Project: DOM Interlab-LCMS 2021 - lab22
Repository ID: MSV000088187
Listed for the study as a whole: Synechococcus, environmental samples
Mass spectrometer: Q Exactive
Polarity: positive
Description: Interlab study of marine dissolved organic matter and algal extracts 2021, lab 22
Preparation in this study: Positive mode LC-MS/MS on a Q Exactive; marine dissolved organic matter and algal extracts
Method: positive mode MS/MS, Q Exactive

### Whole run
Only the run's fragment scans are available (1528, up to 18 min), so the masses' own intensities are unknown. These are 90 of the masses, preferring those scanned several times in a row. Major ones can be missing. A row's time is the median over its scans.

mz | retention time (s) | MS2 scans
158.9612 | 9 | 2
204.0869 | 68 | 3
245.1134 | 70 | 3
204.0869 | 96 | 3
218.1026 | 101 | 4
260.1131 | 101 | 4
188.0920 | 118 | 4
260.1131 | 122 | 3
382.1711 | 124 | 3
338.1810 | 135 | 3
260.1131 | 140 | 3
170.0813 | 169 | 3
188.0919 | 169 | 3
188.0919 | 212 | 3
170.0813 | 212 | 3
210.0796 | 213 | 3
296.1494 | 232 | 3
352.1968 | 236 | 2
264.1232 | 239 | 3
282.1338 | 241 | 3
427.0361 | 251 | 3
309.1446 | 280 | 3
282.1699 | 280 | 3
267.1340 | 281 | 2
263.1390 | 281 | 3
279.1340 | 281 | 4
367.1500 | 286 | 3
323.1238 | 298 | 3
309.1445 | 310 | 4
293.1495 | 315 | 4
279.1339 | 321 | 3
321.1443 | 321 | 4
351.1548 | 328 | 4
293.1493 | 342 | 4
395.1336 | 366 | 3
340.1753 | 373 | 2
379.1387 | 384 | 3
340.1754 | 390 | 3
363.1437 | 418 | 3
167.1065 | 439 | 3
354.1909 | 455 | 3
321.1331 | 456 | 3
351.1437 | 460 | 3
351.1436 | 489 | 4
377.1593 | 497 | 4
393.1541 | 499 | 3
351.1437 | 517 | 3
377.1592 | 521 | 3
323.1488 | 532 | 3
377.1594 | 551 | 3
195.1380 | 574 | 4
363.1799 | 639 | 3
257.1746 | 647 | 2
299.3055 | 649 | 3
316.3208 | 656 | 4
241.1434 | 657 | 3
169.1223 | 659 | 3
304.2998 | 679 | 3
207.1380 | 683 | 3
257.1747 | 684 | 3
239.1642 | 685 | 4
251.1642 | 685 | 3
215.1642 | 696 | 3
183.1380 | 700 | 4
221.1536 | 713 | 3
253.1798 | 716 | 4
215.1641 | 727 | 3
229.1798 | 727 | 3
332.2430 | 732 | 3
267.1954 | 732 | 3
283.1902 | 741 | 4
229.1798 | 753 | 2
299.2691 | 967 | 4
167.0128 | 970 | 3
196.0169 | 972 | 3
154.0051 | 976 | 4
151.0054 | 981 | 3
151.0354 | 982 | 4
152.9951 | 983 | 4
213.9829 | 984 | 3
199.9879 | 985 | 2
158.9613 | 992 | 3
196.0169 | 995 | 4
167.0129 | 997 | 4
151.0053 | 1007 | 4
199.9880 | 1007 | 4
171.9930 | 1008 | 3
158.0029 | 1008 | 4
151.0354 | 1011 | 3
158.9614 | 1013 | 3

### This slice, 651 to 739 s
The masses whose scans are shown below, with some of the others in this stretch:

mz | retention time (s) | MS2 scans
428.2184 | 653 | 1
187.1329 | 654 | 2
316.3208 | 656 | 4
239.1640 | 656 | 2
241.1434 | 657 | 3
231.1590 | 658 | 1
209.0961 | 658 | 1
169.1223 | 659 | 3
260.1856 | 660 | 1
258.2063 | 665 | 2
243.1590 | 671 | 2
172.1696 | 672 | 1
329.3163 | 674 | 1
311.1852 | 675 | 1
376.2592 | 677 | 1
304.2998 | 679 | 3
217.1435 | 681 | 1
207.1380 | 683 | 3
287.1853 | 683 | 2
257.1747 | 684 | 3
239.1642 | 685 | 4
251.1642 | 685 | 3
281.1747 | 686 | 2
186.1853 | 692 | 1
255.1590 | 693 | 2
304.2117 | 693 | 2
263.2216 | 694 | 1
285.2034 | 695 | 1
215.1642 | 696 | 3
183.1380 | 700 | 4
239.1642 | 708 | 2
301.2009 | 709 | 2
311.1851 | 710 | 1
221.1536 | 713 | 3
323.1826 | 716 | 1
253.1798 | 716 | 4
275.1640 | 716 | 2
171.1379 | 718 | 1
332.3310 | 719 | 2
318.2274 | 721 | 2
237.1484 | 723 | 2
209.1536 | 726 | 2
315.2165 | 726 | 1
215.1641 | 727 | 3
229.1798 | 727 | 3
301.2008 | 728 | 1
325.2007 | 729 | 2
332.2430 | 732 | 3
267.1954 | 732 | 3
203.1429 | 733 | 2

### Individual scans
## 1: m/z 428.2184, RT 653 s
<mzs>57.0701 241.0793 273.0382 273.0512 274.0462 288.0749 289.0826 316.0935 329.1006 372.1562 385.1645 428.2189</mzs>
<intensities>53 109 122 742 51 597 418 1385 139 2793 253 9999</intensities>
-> Mass differences fit C4H8 to 372.1562. Candidate ion formulas, none certain: C23H30N3O5+, score 0.62; C24H34N3S2+, score 0.37. Top candidate: [M+H]+ of C23H29N3O5. If C23H30N3O5+: peaks explained: 372.1562 C19H22N3O5+, 316.0935 C15H14N3O5+, 289.0826 C14H13N2O5+, 273.0512 C13H9N2O5+.

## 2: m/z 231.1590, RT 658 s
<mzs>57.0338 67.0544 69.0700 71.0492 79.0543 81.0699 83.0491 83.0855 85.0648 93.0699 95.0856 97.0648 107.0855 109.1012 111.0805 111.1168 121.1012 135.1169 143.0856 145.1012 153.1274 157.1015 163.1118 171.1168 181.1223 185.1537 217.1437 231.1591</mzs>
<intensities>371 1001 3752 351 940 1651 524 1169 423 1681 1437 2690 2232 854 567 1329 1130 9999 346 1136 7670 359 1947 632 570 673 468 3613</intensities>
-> Tentatively 11-methoxy-11-oxoundecanoic acid, COC(=O)CCCCCCCCCC(=O)O or a related isomer (C12H22O4, [M+H]+).
Structure candidates for C12H22O4 [M+H]+, most likely first: 11-methoxy-11-oxoundecanoic acid, COC(=O)CCCCCCCCCC(=O)O 0.11; Dodecanedioic acid, O=C(O)CCCCCCCCCCC(=O)O 0.11; not listed 0.78
Peaks: 67.0544 C5H7+; 69.0700 C5H9+; 79.0543 C6H7+; 81.0699 C6H9+; 83.0491 C5H7O+; 83.0855 C6H11+; 85.0648 C5H9O+; 93.0699 C7H9+; 95.0856 C7H11+; 97.0648 C6H9O+; 107.0855 C8H11+; 109.1012 C8H13+; 111.0805 C7H11O+; 111.1168 C8H15+; 121.1012 C9H13+; 135.1169 C10H15+; 145.1012 C11H13+; 153.1274 C10H17O+ loss of C2H6O3; 163.1118 C11H15O+; 181.1223 C11H17O2+; 185.1537 C11H21O2+ loss of CH2O2; 217.1437 C11H21O4+ loss of CH2; 231.1591 C12H23O4+ precursor

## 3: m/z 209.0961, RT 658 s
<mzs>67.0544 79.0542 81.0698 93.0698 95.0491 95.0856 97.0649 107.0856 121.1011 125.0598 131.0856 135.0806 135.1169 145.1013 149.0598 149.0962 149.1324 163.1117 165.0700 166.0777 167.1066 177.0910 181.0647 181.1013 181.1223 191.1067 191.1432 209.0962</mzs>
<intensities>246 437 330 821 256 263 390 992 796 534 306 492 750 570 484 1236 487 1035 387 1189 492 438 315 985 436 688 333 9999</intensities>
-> Best ion formula, uncertain: C15H13O+.

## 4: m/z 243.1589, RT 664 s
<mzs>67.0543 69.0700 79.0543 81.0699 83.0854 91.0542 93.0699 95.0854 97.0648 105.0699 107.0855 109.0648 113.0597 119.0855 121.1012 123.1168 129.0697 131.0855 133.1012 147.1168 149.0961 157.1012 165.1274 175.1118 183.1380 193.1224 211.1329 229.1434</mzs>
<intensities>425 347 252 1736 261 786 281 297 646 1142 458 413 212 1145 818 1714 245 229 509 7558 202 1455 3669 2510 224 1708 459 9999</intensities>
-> Tentatively the lipid FA 12:2;O2 methyl ester (C13H22O4, [M+H]+).
Peaks: 67.0543 C5H7+; 81.0699 C6H9+; 91.0542 C7H7+; 97.0648 C6H9O+; 105.0699 C8H9+; 107.0855 C8H11+; 109.0648 C7H9O+; 119.0855 C9H11+; 121.1012 C9H13+; 123.1168 C9H15+; 133.1012 C10H13+; 147.1168 C11H15+; 157.1012 C12H13+; 165.1274 C11H17O+ loss of C2H6O3; 175.1118 C12H15O+; 193.1224 C12H17O2+; 211.1329 C12H19O3+ loss of CH4O; 229.1434 C12H21O4+ loss of CH2

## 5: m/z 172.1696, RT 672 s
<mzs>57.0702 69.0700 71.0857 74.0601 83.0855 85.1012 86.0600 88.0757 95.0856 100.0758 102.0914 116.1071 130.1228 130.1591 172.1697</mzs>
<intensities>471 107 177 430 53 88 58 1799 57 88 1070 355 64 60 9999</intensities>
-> [M+H]+ of C10H21NO, probably Decanamide, CCCCCCCCCC(N)=O. Likely class: Fatty Acyls.
Structure candidates for C10H21NO [M+H]+, most likely first: Decanamide, CCCCCCCCCC(N)=O 0.74; not listed 0.26
Peaks: 57.0702 C4H9+; 69.0700 C5H9+; 71.0857 C5H11+; 74.0601 C3H8NO+ loss of C7H14; 85.1012 C6H13+ loss of C4H9NO; 88.0757 C4H10NO+ loss of C6H12; 100.0758 C5H10NO+ loss of C5H12; 102.0914 C5H12NO+ loss of C5H10; 116.1071 C6H14NO+ loss of C4H8; 172.1697 C10H22NO+ precursor

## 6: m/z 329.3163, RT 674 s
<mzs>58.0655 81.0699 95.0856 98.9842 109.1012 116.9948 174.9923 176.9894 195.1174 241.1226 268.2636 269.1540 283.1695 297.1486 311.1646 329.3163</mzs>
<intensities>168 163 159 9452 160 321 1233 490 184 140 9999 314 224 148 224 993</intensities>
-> Tentatively N,N-dimethyl-3-(tetradecanoylamino)propan-1-amine oxide, CCCCCCCCCCCCCC(=O)NCCC[N+](C)(C)[O-] or a related isomer (C19H40N2O2, [M+H]+). Much of the strong signal is not assigned to this ion.

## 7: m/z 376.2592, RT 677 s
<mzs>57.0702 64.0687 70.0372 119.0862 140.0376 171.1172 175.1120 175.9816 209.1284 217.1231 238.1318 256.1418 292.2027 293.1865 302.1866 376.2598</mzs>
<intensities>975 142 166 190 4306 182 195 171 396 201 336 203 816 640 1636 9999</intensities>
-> Tentatively CC(C)(C)C(=O)Nc1cc(NC(=O)C(C)(C)C)cc(NC(=O)C(C)(C)C)c1 or a related isomer (C21H33N3O3, [M+H]+). Likely class: Benzene and substituted derivatives.
Structure candidates for C21H33N3O3 [M+H]+, most likely first: CC(C)(C)C(=O)Nc1cc(NC(=O)C(C)(C)C)cc(NC(=O)C(C)(C)C)c1 0.41; N-[3,5-bis(2-methylbutanoylamino)phenyl]-2-methylbutanamide, CCC(C)C(=O)Nc1cc(NC(=O)C(C)CC)cc(NC(=O)C(C)CC)c1 0.04; not listed 0.55
Peaks: 57.0702 C4H9+; 119.0862 C9H11+; 171.1172 C13H15+; 175.1120 C12H15O+; 209.1284 C11H17N2O2+; 217.1231 C14H17O2+; 292.2027 C16H26N3O2+ loss of C5H8O; 293.1865 C16H25N2O3+ loss of C5H9N; 302.1866 C17H24N3O2+ loss of C4H10O; 376.2598 C21H34N3O3+ precursor

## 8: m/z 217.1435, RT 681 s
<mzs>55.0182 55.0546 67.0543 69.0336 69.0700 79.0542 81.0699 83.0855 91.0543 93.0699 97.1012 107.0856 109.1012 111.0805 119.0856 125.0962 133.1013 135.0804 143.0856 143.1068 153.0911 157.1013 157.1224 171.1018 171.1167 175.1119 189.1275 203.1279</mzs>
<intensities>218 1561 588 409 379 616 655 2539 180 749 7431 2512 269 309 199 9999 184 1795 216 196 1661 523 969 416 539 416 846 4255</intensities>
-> [M+H]+ of C11H20O4, probably Dimethyl azelate, COC(=O)CCCCCCCC(=O)OC. Likely class: Fatty Acyls.
Structure candidates for C11H20O4 [M+H]+, most likely first: Dimethyl azelate, COC(=O)CCCCCCCC(=O)OC 0.70; 10-Methoxy-10-oxodecanoic acid, COC(=O)CCCCCCCCC(=O)O 0.04; not listed 0.26
Peaks: 55.0546 C4H7+; 67.0543 C5H7+; 69.0336 C4H5O+; 79.0542 C6H7+; 81.0699 C6H9+; 83.0855 C6H11+; 93.0699 C7H9+; 97.1012 C7H13+; 107.0856 C8H11+; 125.0962 C8H13O+ loss of C3H8O3; 135.0804 C9H11O+; 153.0911 C9H13O2+; 157.1224 C9H17O2+ loss of C2H4O2; 171.1018 C9H15O3+ loss of C2H6O; 203.1279 C10H19O4+ loss of CH2

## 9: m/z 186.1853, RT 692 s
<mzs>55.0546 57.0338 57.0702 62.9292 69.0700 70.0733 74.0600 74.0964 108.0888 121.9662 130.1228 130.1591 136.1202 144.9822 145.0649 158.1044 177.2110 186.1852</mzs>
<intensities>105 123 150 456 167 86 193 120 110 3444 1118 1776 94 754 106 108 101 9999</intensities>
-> Composition C11H24NO+; not identified further.

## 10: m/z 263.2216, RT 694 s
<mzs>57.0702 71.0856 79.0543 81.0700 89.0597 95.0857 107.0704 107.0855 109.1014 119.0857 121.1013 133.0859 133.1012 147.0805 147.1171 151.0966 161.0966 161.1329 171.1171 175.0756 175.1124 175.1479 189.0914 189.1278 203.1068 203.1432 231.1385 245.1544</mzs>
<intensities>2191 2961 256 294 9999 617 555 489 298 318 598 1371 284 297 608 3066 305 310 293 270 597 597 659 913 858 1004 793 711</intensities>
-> Tentatively 2-[2-(2-octoxyethoxy)ethoxy]ethanol, CCCCCCCCOCCOCCOCCO or a related isomer (C14H30O4, [M+H]+). Likely class: Organooxygen compounds.
Structure candidates for C14H30O4 [M+H]+, most likely first: 2-[2-(2-octoxyethoxy)ethoxy]ethanol, CCCCCCCCOCCOCCOCCO 0.37; not listed 0.63
Peaks: 57.0702 C4H9+; 71.0856 C5H11+; 95.0857 C7H11+; 107.0704 C4H11O3+; 107.0855 C8H11+; 121.1013 C9H13+; 147.1171 C11H15+; 151.0966 C6H15O4+; 175.1479 C13H19+

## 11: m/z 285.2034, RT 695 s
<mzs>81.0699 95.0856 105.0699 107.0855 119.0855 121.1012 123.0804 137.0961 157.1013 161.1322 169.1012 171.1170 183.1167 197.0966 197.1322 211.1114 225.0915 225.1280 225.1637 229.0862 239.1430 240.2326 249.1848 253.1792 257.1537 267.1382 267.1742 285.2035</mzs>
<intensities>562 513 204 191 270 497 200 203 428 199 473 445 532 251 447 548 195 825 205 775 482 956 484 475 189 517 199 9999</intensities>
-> Comes out with scan 10, and together they fit one molecule, C14H30O4, as [M+H]+ there and [M+Na]+ here. So this ion is probably C14H30NaO4+.

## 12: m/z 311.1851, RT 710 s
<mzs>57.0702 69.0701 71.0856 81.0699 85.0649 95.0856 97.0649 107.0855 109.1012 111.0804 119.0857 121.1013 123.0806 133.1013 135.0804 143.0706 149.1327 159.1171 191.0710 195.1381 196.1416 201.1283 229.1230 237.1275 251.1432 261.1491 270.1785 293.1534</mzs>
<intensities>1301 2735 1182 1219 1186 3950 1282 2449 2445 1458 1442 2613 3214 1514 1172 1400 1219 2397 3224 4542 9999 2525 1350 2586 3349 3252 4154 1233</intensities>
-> Best ion formula, uncertain: C17H27O5+.
Structure candidates for C17H26O5 [M+H]+, most likely first: Botrydial, CC(=O)OC1CC(C)C(C=O)C2(O)C1C(C)(C)CC2(C)C=O 0.24; 3-Hydroxy-6,8-dimethoxy-7(11)-eremophilen-12,8-olide, COC1C2=C(C)C(=O)OC2(OC)CC2CCC(O)C(C)C21C 0.06; COC1C2=C(C)C(=O)OC2(OC)CC2(O)CCCC(C)C12C 0.05; 3-O-Ethyllactarolide B, CCOC1(C)CC2=C(C(=O)OC2O)C(O)C2CC(C)(C)CC21 0.04; not listed 0.61
Peaks: 57.0702 C4H9+; 69.0701 C5H9+; 71.0856 C5H11+; 81.0699 C6H9+; 85.0649 C5H9O+; 95.0856 C7H11+; 97.0649 C6H9O+; 107.0855 C8H11+; 109.1012 C8H13+; 111.0804 C7H11O+; 119.0857 C9H11+; 121.1013 C9H13+; 123.0806 C8H11O+; 133.1013 C10H13+; 135.0804 C9H11O+; 143.0706 C7H11O3+; 149.1327 C11H17+; 159.1171 C12H15+; 195.1381 C12H19O2+; 201.1283 C14H17O+; 229.1230 C15H17O2+; 261.1491 C16H21O3+

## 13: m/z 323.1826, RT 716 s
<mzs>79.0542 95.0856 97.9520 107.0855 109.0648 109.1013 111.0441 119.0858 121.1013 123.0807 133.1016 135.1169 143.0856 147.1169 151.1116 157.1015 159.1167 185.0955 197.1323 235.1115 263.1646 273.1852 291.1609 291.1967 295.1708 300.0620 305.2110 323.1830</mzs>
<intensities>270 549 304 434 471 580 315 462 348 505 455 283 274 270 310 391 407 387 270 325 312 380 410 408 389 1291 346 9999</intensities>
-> Ion C16H28NaO5+, likely [M+Na]+ of C16H28O5; structure open. This ion alone may not settle the call.
Peaks: 79.0542 C6H7+; 95.0856 C7H11+; 107.0855 C8H11+; 109.0648 C7H9O+; 109.1013 C8H13+; 111.0441 C6H7O2+; 119.0858 C9H11+; 121.1013 C9H13+; 123.0807 C8H11O+; 133.1016 C10H13+; 135.1169 C10H15+; 143.0856 C11H11+; 147.1169 C11H15+; 151.1116 C10H15O+; 157.1015 C12H13+; 159.1167 C12H15+; 185.0955 C13H13O+; 197.1323 C15H17+; 263.1646 C16H23O3+; 323.1830 C16H28NaO5+ precursor

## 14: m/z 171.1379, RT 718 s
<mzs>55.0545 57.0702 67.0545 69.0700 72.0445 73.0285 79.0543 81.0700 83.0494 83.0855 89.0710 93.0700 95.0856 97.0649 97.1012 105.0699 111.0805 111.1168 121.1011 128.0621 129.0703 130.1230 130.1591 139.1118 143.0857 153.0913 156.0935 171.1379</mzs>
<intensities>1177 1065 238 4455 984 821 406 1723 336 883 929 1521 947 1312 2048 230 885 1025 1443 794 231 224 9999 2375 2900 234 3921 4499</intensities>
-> Composition C10H19O2+; not identified further.
Peaks: 55.0545 C4H7+; 57.0702 C4H9+; 69.0700 C5H9+; 73.0285 C3H5O2+ loss of C7H14; 79.0543 C6H7+; 81.0700 C6H9+ loss of C4H10O2; 83.0855 C6H11+ loss of C4H8O2; 93.0700 C7H9+; 95.0856 C7H11+ loss of C3H8O2; 97.0649 C6H9O+ loss of C4H10O; 97.1012 C7H13+ loss of C3H6O2; 111.0805 C7H11O+ loss of C3H8O; 111.1168 C8H15+ loss of C2H4O2; 121.1011 C9H13+; 139.1118 C9H15O+ loss of CH4O; 171.1379 C10H19O2+ precursor

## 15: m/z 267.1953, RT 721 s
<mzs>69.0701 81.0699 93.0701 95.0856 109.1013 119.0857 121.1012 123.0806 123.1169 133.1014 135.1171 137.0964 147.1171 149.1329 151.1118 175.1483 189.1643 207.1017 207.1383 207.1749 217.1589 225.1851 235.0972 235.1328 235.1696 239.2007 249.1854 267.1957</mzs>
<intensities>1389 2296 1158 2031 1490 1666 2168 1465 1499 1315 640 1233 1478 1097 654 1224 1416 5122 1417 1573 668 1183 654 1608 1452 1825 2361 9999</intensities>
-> Composition C16H27O3+; not identified further.
Peaks: 69.0701 C5H9+; 81.0699 C6H9+; 93.0701 C7H9+; 95.0856 C7H11+; 109.1013 C8H13+; 119.0857 C9H11+; 121.1012 C9H13+; 123.0806 C8H11O+; 123.1169 C9H15+; 133.1014 C10H13+; 135.1171 C10H15+; 137.0964 C9H13O+; 147.1171 C11H15+; 149.1329 C11H17+; 151.1118 C10H15O+; 175.1483 C13H19+ loss of C3H8O3; 189.1643 C14H21+ loss of C2H6O3; 207.1383 C13H19O2+ loss of C3H8O; 207.1749 C14H23O+ loss of C2H4O2; 217.1589 C15H21O+; 225.1851 C14H25O2+ loss of C2H2O; 235.1696 C15H23O2+ loss of CH4O; 239.2007 C15H27O2+ loss of CO; 249.1854 C16H25O2+ loss of H2O; 267.1957 C16H27O3+ precursor

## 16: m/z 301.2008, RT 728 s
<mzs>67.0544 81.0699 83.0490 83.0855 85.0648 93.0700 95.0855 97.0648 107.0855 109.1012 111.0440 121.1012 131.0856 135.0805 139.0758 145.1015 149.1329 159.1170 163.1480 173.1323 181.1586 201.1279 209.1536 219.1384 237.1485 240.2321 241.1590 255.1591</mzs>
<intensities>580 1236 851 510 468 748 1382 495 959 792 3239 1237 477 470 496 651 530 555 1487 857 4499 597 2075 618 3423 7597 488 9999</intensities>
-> Ion C16H29O5+, likely [M+H]+ of C16H28O5; structure open.
Peaks: 67.0544 C5H7+; 81.0699 C6H9+; 83.0490 C5H7O+; 83.0855 C6H11+; 85.0648 C5H9O+; 93.0700 C7H9+; 95.0855 C7H11+; 97.0648 C6H9O+; 107.0855 C8H11+; 109.1012 C8H13+; 111.0440 C6H7O2+; 121.1012 C9H13+; 131.0856 C10H11+; 135.0805 C9H11O+; 139.0758 C8H11O2+; 145.1015 C11H13+; 149.1329 C11H17+; 159.1170 C12H15+; 163.1480 C12H19+; 173.1323 C13H17+; 181.1586 C12H21O+; 201.1279 C14H17O+; 209.1536 C13H21O2+ loss of C3H8O3; 219.1384 C14H19O2+; 237.1485 C14H21O3+; 255.1591 C14H23O4+ loss of C2H6O

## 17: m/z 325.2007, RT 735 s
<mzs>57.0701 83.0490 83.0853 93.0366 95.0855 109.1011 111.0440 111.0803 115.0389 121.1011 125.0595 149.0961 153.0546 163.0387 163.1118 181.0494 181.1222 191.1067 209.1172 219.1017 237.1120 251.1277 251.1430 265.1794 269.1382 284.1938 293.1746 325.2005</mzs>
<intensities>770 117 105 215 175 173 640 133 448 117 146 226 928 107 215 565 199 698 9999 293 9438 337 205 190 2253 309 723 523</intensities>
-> Ion C18H29O5+, likely [M+H]+ of C18H28O5; structure open.
Peaks: 57.0701 C4H9+; 111.0440 C6H7O2+; 115.0389 C5H7O3+; 153.0546 C8H9O3+; 181.0494 C9H9O4+; 191.1067 C12H15O2+; 209.1172 C12H17O3+; 237.1120 C13H17O4+ loss of C5H12O; 269.1382 C14H21O5+ loss of C4H8; 293.1746 C17H25O4+ loss of CH4O; 325.2005 C18H29O5+ precursor

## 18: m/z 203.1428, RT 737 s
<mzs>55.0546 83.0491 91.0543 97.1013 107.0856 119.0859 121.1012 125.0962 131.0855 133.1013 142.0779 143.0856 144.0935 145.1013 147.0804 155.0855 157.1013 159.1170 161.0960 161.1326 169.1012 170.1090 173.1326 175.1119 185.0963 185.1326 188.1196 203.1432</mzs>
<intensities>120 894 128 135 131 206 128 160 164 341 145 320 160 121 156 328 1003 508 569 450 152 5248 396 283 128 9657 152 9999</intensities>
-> Composition C14H19O+; not identified further.
Peaks: 83.0491 C5H7O+; 157.1013 C12H13+ loss of C2H6O; 159.1170 C12H15+ loss of C2H4O; 161.0960 C11H13O+ loss of C3H6; 161.1326 C12H17+ loss of C2H2O; 170.1090 C13H14+•; 173.1326 C13H17+ loss of CH2O; 185.1326 C14H17+ loss of H2O; 203.1432 C14H19O+ precursor

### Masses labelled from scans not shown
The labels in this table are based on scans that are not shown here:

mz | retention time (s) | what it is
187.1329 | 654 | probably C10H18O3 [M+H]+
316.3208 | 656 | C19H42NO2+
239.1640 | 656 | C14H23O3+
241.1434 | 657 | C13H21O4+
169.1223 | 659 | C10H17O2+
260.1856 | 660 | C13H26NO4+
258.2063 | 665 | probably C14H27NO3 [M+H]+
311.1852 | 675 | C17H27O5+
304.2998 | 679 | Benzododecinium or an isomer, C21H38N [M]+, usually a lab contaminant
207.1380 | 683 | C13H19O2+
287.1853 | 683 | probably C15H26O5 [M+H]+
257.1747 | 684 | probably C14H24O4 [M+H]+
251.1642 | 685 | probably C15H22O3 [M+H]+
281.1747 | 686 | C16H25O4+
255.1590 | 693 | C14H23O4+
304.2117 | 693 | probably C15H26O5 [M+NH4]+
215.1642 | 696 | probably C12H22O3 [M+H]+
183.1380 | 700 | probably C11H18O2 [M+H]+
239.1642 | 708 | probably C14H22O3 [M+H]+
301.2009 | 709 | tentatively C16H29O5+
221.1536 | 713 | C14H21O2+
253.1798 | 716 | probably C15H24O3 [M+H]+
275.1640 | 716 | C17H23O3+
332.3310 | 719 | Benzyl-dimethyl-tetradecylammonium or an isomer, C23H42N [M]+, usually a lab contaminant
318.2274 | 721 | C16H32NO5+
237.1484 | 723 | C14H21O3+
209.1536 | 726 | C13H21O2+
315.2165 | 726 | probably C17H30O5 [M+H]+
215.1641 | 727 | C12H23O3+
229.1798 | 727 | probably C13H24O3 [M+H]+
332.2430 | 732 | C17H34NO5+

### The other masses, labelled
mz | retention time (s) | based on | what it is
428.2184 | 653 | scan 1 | unknown
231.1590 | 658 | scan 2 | tentatively 11-methoxy-11-oxoundecanoic acid or an isomer, C12H22O4 [M+H]+
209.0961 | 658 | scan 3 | tentatively C15H13O+
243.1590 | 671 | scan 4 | tentatively FA 12:2;O2 methyl ester, C13H22O4 [M+H]+
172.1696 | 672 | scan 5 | likely Decanamide, C10H21NO [M+H]+
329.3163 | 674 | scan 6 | tentatively N,N-dimethyl-3-(tetradecanoylamino)propan-1-amine oxide or an isomer, C19H40N2O2 [M+H]+ (the spectrum may be mixed), usually a lab contaminant
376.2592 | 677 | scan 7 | tentatively CC(C)(C)C(=O)Nc1cc(NC(=O)C(C)(C)C)cc(NC(=O)C(C)(C)C)c1 or an isomer, C21H33N3O3 [M+H]+, usually a lab contaminant
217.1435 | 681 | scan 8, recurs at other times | likely Dimethyl azelate, C11H20O4 [M+H]+ (perhaps background, or a peak's tail)
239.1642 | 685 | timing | probably [M+H-H2O]+ of the molecule that gives 257.1747 (C14H24O4)
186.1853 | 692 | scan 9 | probably C11H24NO+
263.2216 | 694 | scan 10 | tentatively 2-[2-(2-octoxyethoxy)ethoxy]ethanol or an isomer, C14H30O4 [M+H]+, usually a lab contaminant
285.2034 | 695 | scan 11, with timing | probably [M+Na]+ of the molecule that gives 263.2216 (tentatively 2-[2-(2-octoxyethoxy)ethoxy]ethanol or an isomer), usually a lab contaminant
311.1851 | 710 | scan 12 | tentatively C17H27O5+
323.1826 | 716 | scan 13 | probably C16H28O5 [M+Na]+
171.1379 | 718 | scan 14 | C10H19O2+
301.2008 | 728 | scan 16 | probably C16H28O5 [M+H]+
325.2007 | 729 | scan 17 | probably C18H28O5 [M+H]+
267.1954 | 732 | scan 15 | C16H27O3+
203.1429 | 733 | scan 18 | C14H19O+

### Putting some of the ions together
- At 684 s, 2 masses probably come from one molecule, C14H24O4: 257.1747 [M+H]+ and 239.1642 [M+H-H2O]+.
- At 694 s, 2 masses probably come from one molecule, tentatively 2-[2-(2-octoxyethoxy)ethoxy]ethanol or an isomer (C14H30O4), usually a lab contaminant: 263.2216 [M+H]+ and 285.2034 [M+Na]+.